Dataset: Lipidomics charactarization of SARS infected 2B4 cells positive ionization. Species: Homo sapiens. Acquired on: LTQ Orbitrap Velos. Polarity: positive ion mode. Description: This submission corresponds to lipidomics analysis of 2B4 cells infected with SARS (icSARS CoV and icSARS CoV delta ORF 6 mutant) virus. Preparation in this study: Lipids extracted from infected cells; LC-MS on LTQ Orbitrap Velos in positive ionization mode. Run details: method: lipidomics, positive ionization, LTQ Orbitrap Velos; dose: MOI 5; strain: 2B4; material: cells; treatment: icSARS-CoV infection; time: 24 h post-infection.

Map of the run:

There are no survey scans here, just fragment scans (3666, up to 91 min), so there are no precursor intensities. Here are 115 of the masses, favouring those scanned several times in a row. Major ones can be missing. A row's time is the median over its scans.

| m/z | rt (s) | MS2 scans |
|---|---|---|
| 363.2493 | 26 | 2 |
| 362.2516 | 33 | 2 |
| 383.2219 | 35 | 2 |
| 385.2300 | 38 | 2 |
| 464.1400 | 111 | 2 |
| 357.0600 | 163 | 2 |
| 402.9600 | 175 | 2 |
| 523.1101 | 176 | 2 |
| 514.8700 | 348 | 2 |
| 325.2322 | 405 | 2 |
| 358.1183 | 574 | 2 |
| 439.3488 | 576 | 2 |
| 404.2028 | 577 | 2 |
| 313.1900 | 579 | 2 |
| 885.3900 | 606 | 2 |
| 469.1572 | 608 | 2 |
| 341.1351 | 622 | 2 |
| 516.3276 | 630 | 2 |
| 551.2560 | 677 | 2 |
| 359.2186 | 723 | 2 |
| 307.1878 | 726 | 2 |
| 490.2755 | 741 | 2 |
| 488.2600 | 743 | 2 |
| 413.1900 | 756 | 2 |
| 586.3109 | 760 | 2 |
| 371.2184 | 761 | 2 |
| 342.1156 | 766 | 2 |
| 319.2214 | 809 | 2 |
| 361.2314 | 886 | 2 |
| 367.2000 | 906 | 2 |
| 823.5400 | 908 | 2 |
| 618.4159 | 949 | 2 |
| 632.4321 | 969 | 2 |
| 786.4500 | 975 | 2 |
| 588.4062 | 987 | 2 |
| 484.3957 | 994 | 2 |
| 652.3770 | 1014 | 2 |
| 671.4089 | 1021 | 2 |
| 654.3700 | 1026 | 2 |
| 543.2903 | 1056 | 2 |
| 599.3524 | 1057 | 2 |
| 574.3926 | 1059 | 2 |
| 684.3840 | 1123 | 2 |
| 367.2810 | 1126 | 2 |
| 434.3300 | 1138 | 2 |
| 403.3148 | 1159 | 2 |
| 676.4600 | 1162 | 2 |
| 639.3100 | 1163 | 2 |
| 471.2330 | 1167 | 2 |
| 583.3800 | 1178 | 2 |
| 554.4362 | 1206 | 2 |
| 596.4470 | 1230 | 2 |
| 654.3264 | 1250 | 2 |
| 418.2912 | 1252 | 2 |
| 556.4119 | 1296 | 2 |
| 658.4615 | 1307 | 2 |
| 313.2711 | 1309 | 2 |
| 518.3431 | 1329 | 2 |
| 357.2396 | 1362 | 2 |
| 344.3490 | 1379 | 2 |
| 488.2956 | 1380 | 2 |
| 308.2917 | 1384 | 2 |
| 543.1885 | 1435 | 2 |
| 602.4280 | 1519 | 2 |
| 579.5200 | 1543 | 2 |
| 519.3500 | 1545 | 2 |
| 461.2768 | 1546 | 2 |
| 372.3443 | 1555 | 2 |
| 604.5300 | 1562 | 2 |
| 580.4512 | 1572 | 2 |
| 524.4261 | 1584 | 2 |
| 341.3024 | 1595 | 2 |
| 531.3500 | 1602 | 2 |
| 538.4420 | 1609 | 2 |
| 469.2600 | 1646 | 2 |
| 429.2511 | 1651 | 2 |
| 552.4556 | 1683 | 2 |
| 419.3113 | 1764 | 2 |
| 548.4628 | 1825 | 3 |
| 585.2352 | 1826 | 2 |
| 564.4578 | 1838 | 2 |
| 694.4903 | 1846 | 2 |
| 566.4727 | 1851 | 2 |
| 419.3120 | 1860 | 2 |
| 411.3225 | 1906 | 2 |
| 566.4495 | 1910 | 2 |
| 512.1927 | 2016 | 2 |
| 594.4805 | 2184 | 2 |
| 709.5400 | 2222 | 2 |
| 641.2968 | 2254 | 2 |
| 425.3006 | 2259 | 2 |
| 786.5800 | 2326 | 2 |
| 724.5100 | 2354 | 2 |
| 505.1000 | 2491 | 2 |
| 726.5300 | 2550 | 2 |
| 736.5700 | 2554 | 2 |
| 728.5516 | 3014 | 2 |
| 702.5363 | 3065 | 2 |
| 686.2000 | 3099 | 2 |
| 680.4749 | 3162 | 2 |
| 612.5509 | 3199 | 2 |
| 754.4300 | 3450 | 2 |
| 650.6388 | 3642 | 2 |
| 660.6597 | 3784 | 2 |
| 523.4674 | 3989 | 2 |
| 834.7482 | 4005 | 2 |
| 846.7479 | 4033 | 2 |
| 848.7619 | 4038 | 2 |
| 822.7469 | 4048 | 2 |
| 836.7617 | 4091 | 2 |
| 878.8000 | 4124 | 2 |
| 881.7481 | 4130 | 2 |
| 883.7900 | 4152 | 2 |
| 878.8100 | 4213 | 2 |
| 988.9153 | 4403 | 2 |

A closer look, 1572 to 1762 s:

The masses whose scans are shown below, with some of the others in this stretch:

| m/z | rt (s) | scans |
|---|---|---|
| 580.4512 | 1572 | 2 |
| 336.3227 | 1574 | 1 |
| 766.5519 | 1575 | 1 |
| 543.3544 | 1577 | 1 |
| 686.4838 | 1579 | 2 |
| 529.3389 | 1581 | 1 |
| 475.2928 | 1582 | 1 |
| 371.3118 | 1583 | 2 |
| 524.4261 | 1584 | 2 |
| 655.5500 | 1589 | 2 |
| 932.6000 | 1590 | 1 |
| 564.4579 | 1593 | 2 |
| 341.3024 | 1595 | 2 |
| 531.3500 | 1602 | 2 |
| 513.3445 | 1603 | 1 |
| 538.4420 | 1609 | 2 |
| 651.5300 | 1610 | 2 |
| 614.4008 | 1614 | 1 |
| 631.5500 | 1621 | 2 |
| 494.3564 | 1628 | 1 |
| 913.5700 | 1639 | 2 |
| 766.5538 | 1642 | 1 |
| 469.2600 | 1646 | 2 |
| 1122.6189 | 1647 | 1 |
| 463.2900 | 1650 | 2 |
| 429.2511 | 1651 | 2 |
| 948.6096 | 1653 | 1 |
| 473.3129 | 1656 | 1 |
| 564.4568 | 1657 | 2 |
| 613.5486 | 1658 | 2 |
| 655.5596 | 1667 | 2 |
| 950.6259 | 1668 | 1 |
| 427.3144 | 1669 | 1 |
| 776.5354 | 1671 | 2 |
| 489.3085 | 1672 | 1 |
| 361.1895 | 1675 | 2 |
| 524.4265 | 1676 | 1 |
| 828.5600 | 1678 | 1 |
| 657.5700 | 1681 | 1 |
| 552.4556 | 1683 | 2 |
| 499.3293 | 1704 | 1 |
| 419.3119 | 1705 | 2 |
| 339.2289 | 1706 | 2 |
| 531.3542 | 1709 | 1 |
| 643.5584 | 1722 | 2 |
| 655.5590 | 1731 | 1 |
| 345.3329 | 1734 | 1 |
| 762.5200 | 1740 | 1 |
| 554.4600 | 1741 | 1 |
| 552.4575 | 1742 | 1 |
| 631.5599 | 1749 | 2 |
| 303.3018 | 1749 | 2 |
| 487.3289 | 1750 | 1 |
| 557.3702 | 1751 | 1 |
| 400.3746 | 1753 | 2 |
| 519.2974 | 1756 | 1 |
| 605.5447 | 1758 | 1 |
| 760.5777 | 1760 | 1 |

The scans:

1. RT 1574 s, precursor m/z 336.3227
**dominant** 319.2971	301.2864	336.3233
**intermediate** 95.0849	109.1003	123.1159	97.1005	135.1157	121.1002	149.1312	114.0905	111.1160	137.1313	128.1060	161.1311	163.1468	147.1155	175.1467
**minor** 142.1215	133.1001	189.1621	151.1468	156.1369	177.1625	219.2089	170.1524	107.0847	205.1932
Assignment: A weak lead: FA 22:2 amide, C22H41NO, [M+H]+.
Assigned peaks:
- 95.0849 = C7H11+
- 97.1005 = C7H13+
- 107.0847 = C8H11+
- 109.1003 = C8H13+
- 111.1160 = C8H15+
- 114.0905 = C6H12NO+
- 121.1002 = C9H13+
- 123.1159 = C9H15+
- 128.1060 = C7H14NO+
- 133.1001 = C10H13+
- 135.1157 = C10H15+
- 137.1313 = C10H17+
- 142.1215 = C8H16NO+
- 147.1155 = C11H15+
- 149.1312 = C11H17+
- 151.1468 = C11H19+
- 156.1369 = C9H18NO+
- 161.1311 = C12H17+
- 163.1468 = C12H19+
- 170.1524 = C10H20NO+
- 175.1467 = C13H19+
- 177.1625 = C13H21+
- 205.1932 = C15H25+
- 219.2089 = C16H27+
- 301.2864 = C22H37+
- 319.2971 = C22H39O+
- 336.3233 = C22H42NO+ precursor

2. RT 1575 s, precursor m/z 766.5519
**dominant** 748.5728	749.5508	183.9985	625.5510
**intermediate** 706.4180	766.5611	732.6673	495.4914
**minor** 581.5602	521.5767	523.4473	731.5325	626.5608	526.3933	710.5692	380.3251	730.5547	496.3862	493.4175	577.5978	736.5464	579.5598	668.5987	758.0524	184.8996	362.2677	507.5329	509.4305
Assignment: Ion formula probably C40H81NO10P+. This scan alone may not settle the call.
Assigned peaks:
- 183.9985 = C3H7NO6P+
- 380.3251 = C20H47NO3P+
- 626.5608 = C38H77NO3P+
- 766.5611 = C40H81NO10P+ precursor

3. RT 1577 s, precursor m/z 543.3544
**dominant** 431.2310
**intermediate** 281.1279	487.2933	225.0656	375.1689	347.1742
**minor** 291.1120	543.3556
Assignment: Likely formula C33H51O4P ([M+H]+, ion C33H52O4P+).
Assigned peaks:
- 225.0656 = C11H14O3P+
- 281.1279 = C15H22O3P+
- 291.1120 = C16H20O3P+
- 347.1742 = C20H28O3P+
- 375.1689 = C21H28O4P+
- 431.2310 = C25H36O4P+
- 487.2933 = C29H44O4P+
- 543.3556 = C33H52O4P+ precursor

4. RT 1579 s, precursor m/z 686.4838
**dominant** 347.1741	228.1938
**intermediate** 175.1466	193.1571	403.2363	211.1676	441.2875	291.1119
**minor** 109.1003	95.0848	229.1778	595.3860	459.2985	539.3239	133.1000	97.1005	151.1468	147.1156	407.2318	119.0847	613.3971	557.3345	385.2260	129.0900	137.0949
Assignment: Fragments with one fitting formula: 109.1003 C8H13+, 95.0848 C7H11+. No confident formula. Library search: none.

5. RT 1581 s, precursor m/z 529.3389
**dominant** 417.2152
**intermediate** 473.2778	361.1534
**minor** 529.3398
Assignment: Ion formula probably C32H50O4P+.
Assigned peaks:
- 361.1534 = C20H26O4P+
- 417.2152 = C24H34O4P+
- 473.2778 = C28H42O4P+
- 529.3398 = C32H50O4P+ precursor

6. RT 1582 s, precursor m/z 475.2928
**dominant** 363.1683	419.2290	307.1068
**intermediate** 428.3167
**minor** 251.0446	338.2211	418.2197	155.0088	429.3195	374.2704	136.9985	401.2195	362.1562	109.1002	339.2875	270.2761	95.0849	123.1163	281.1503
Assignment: Likely formula C28H43O4P ([M+H]+, ion C28H44O4P+).
Structure candidates for C28H43O4P [M+H]+, most likely first:
- bis(2,4-ditert-butylphenyl) hydrogen phosphate, CC(C)(C)c1ccc(OP(=O)(O)Oc2ccc(C(C)(C)C)cc2C(C)(C)C)c(C(C)(C)C)c1 0.24
- bis(3,5-ditert-butyl-4-hydroxyphenyl)phosphinic acid, CC(C)(C)c1cc(P(=O)(O)c2cc(C(C)(C)C)c(O)c(C(C)(C)C)c2)cc(C(C)(C)C)c1O 0.05
- CC(C)(C)c1cc(-c2cc(C(C)(C)C)cc(C(C)(C)C)c2OP(O)O)c(O)c(C(C)(C)C)c1 0.04
- bis(3,5-ditert-butylphenyl) hydrogen phosphate, CC(C)(C)c1cc(OP(=O)(O)Oc2cc(C(C)(C)C)cc(C(C)(C)C)c2)cc(C(C)(C)C)c1 0.03
- CC(C)(C)c1cc(OPOc2cc(C(C)(C)C)c(O)c(C(C)(C)C)c2)cc(C(C)(C)C)c1O (in silico) 0.03
- none of these 0.61
Assigned peaks:
- 251.0446 = C12H12O4P+
- 307.1068 = C16H20O4P+
- 363.1683 = C20H28O4P+

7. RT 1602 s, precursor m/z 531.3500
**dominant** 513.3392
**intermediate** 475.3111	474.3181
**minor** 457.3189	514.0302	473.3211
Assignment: Ion formula probably C29H47N4O5+.
Structure candidates for C29H46N4O5 [M+H]+, most likely first:
- CNC(=N)[N+]1=CCC(CNCCO)C2(C1)C1CCC(C)C23CC(O)(COC2CCCCC2)C(C(=O)[O-])=C3C1 0.21
- CNC(=N)[N+]1=CCC(CNCCO)C2(C1)C1CCC(C)C23CC(O)(COC2(C)CCCC2)C(C(=O)[O-])=C3C1 (in silico) 0.04
- none of these 0.75
Assigned peaks:
- 474.3181 = C28H44NO5+
- 475.3111 = C27H43N2O5+
- 513.3392 = C29H45N4O4+

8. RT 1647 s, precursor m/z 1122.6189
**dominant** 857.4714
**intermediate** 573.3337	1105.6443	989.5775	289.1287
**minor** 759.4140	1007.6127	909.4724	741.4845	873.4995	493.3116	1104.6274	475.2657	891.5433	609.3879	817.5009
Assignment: Ion formula probably C53H88N9O17+.

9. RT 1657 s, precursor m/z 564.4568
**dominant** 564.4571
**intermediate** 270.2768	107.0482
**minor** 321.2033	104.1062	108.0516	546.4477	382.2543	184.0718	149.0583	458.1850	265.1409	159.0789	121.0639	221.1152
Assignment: C34H62NO5+ fits the precursor's mass; [M+H]+ of C34H61NO5. Structure not assigned.
Assigned peaks:
- 104.1062 = C5H14NO+
- 107.0482 = C7H7O+
- 270.2768 = C17H36NO+
- 321.2033 = C19H29O4+
- 382.2543 = C21H36NO5+
- 546.4477 = C34H60NO4+
- 564.4571 = C34H62NO5+ precursor

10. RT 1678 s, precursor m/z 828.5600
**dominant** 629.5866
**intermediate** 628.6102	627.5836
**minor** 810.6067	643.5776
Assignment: Ion formula probably C45H81NO10P+. The selected precursor is its M+2 isotope peak.

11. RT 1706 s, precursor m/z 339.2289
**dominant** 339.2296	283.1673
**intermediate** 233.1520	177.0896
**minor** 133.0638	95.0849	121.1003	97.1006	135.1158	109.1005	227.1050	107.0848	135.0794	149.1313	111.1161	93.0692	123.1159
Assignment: Ion formula C23H31O2+; adduct and structure open.
Assigned peaks:
- 95.0849 = C7H11+
- 97.1006 = C7H13+
- 109.1005 = C8H13+
- 121.1003 = C9H13+
- 133.0638 = C9H9O+
- 135.1158 = C10H15+
- 177.0896 = C11H13O2+
- 233.1520 = C15H21O2+
- 283.1673 = C19H23O2+
- 339.2296 = C23H31O2+ precursor

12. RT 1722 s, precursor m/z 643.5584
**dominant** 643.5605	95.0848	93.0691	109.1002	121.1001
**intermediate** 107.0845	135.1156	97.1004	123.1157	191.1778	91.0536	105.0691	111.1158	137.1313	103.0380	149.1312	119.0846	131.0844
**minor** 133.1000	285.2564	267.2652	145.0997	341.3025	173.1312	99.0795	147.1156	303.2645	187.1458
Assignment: Ion formula probably C42H75O4+.
Assigned peaks:
- 91.0536 = C7H7+
- 93.0691 = C7H9+
- 95.0848 = C7H11+
- 97.1004 = C7H13+
- 99.0795 = C6H11O+
- 103.0380 = C4H7O3+
- 105.0691 = C8H9+
- 107.0845 = C8H11+
- 109.1002 = C8H13+
- 111.1158 = C8H15+
- 119.0846 = C9H11+
- 121.1001 = C9H13+
- 123.1157 = C9H15+
- 131.0844 = C10H11+
- 133.1000 = C10H13+
- 135.1156 = C10H15+
- 137.1313 = C10H17+
- 145.0997 = C11H13+
- 147.1156 = C11H15+
- 149.1312 = C11H17+
- 173.1312 = C13H17+
- 187.1458 = C14H19+
- 191.1778 = C14H23+
- 267.2652 = C18H35O+
- 285.2564 = C21H33+
- 303.2645 = C21H35O+
- 341.3025 = C21H41O3+
- 643.5605 = C42H75O4+ precursor

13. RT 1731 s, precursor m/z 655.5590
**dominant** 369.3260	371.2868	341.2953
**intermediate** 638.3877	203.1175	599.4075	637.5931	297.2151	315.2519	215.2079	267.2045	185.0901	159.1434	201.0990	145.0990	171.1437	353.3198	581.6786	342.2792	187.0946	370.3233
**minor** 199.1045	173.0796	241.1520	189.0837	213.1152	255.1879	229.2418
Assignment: Ion formula probably C43H75O4+. This scan alone may not settle the call. Some main peaks are unassigned, so the spectrum may be mixed.

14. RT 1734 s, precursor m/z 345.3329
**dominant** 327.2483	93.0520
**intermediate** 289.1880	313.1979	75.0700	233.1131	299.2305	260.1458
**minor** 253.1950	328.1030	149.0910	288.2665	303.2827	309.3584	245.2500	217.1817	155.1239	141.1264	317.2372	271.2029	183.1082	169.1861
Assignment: Ion formula probably C21H45O3+. This scan alone may not settle the call. Some main peaks are unassigned, so the spectrum may be mixed.

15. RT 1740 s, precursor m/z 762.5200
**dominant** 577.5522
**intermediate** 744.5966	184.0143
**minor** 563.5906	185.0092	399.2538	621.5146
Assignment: Ion formula probably C40H77NO10P+. This scan alone may not settle the call.
Assigned peaks:
- 184.0143 = C7H7NO3P+
- 577.5522 = C38H73O3+

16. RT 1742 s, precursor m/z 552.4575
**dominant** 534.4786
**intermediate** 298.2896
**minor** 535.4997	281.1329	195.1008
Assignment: Ion formula probably C33H62NO5+. This scan alone may not settle the call.

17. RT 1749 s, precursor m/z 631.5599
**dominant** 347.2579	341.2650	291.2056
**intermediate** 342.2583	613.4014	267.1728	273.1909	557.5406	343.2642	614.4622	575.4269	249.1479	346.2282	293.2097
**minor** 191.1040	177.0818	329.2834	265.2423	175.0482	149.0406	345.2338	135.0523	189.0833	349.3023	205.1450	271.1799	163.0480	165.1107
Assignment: Ion formula C41H75O4+; adduct and structure open. This scan alone may not settle the call.

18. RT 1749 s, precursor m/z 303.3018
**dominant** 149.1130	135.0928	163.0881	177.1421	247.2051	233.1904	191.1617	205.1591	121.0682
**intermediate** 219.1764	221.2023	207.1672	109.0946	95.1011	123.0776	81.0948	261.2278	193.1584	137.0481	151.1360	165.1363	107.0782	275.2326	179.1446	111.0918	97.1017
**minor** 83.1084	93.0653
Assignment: Ion formula C22H39+; adduct and structure open. This scan alone may not settle the call. Some main peaks are unassigned, so the spectrum may be mixed.

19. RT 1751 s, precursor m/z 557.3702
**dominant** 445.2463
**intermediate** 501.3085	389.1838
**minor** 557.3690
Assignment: Precursor loses C4H8 to 501.3085. Tentative formulas, best first: C34H54O4P+ 0.37. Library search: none.

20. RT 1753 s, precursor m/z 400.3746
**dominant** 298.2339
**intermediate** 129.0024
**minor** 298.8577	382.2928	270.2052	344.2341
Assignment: Ion formula probably C24H50NO3+.

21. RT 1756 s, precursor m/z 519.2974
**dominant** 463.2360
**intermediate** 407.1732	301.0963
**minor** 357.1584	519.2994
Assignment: Precursor loses C4H8 to 463.2360. Tentative formulas, best first: C33H44O3P+ 0.36. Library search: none.

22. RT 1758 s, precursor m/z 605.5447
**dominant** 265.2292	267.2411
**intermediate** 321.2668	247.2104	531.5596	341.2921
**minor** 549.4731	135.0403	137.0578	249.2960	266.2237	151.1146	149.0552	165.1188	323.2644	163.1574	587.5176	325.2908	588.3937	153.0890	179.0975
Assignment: Ion formula C39H73O4+; adduct and structure open. This scan alone may not settle the call.

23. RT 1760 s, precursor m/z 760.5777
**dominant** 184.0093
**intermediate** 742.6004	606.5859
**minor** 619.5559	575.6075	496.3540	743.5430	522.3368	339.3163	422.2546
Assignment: Ion formula C42H83NO8P+; adduct and structure open. This scan alone may not settle the call.

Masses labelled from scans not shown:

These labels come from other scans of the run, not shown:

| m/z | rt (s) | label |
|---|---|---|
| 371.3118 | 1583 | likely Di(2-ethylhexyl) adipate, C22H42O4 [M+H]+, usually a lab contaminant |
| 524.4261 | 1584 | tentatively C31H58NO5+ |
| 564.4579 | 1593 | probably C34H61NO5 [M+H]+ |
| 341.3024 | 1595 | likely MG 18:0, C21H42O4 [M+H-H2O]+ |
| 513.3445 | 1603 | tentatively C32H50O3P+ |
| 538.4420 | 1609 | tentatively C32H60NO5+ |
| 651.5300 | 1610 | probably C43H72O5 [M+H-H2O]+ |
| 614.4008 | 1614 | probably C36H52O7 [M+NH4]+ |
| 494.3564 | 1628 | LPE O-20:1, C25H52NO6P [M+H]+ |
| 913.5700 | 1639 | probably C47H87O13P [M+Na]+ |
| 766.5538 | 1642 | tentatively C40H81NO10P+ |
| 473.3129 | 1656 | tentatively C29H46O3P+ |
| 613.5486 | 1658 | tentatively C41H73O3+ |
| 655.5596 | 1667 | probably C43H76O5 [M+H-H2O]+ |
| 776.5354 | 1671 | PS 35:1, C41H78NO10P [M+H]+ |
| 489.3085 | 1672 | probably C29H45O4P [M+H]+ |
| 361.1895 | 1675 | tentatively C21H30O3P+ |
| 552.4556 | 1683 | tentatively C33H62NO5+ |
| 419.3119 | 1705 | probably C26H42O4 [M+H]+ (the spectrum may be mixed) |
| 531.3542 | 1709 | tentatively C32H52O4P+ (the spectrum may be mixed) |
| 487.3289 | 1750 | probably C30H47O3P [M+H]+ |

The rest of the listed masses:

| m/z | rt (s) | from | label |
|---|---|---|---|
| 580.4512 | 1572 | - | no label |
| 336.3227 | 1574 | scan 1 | tentatively FA 22:2 amide, C22H41NO [M+H]+, usually a lab contaminant |
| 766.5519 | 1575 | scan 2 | tentatively C40H81NO10P+ |
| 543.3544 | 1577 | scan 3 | probably C33H51O4P [M+H]+ |
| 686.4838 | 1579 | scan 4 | no label |
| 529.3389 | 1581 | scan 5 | tentatively C32H50O4P+ |
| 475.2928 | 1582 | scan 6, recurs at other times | probably C28H43O4P [M+H]+ (perhaps background, or a peak's tail) |
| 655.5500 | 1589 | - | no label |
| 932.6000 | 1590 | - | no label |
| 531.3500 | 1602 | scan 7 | tentatively C29H47N4O5+ |
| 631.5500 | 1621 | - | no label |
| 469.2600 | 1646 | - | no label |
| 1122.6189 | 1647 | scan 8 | tentatively C53H88N9O17+ |
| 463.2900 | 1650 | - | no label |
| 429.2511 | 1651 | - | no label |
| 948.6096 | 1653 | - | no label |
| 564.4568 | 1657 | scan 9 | probably C34H61NO5 [M+H]+ |
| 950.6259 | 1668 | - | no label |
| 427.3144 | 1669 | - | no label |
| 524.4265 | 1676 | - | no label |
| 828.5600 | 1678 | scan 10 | perhaps an isotope peak of C45H81NO10P+ |
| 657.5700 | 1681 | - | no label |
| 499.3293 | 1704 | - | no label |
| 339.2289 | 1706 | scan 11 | C23H31O2+ |
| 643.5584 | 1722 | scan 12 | tentatively C42H75O4+ |
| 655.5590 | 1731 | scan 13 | tentatively C43H75O4+ (the spectrum may be mixed) |
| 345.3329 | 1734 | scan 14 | tentatively C21H45O3+ (the spectrum may be mixed) |
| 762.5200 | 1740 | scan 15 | tentatively C40H77NO10P+ |
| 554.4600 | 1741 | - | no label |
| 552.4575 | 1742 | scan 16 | tentatively C33H62NO5+ |
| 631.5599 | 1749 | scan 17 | probably C41H75O4+ |
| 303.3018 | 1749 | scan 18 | probably C22H39+ (the spectrum may be mixed) |
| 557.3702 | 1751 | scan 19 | no label |
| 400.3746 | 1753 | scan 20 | tentatively C24H50NO3+ |
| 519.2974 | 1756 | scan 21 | no label |
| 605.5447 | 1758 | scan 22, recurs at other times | probably C39H73O4+ (perhaps background, or a peak's tail) |
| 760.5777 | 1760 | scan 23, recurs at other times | probably C42H83NO8P+ (perhaps background, or a peak's tail) |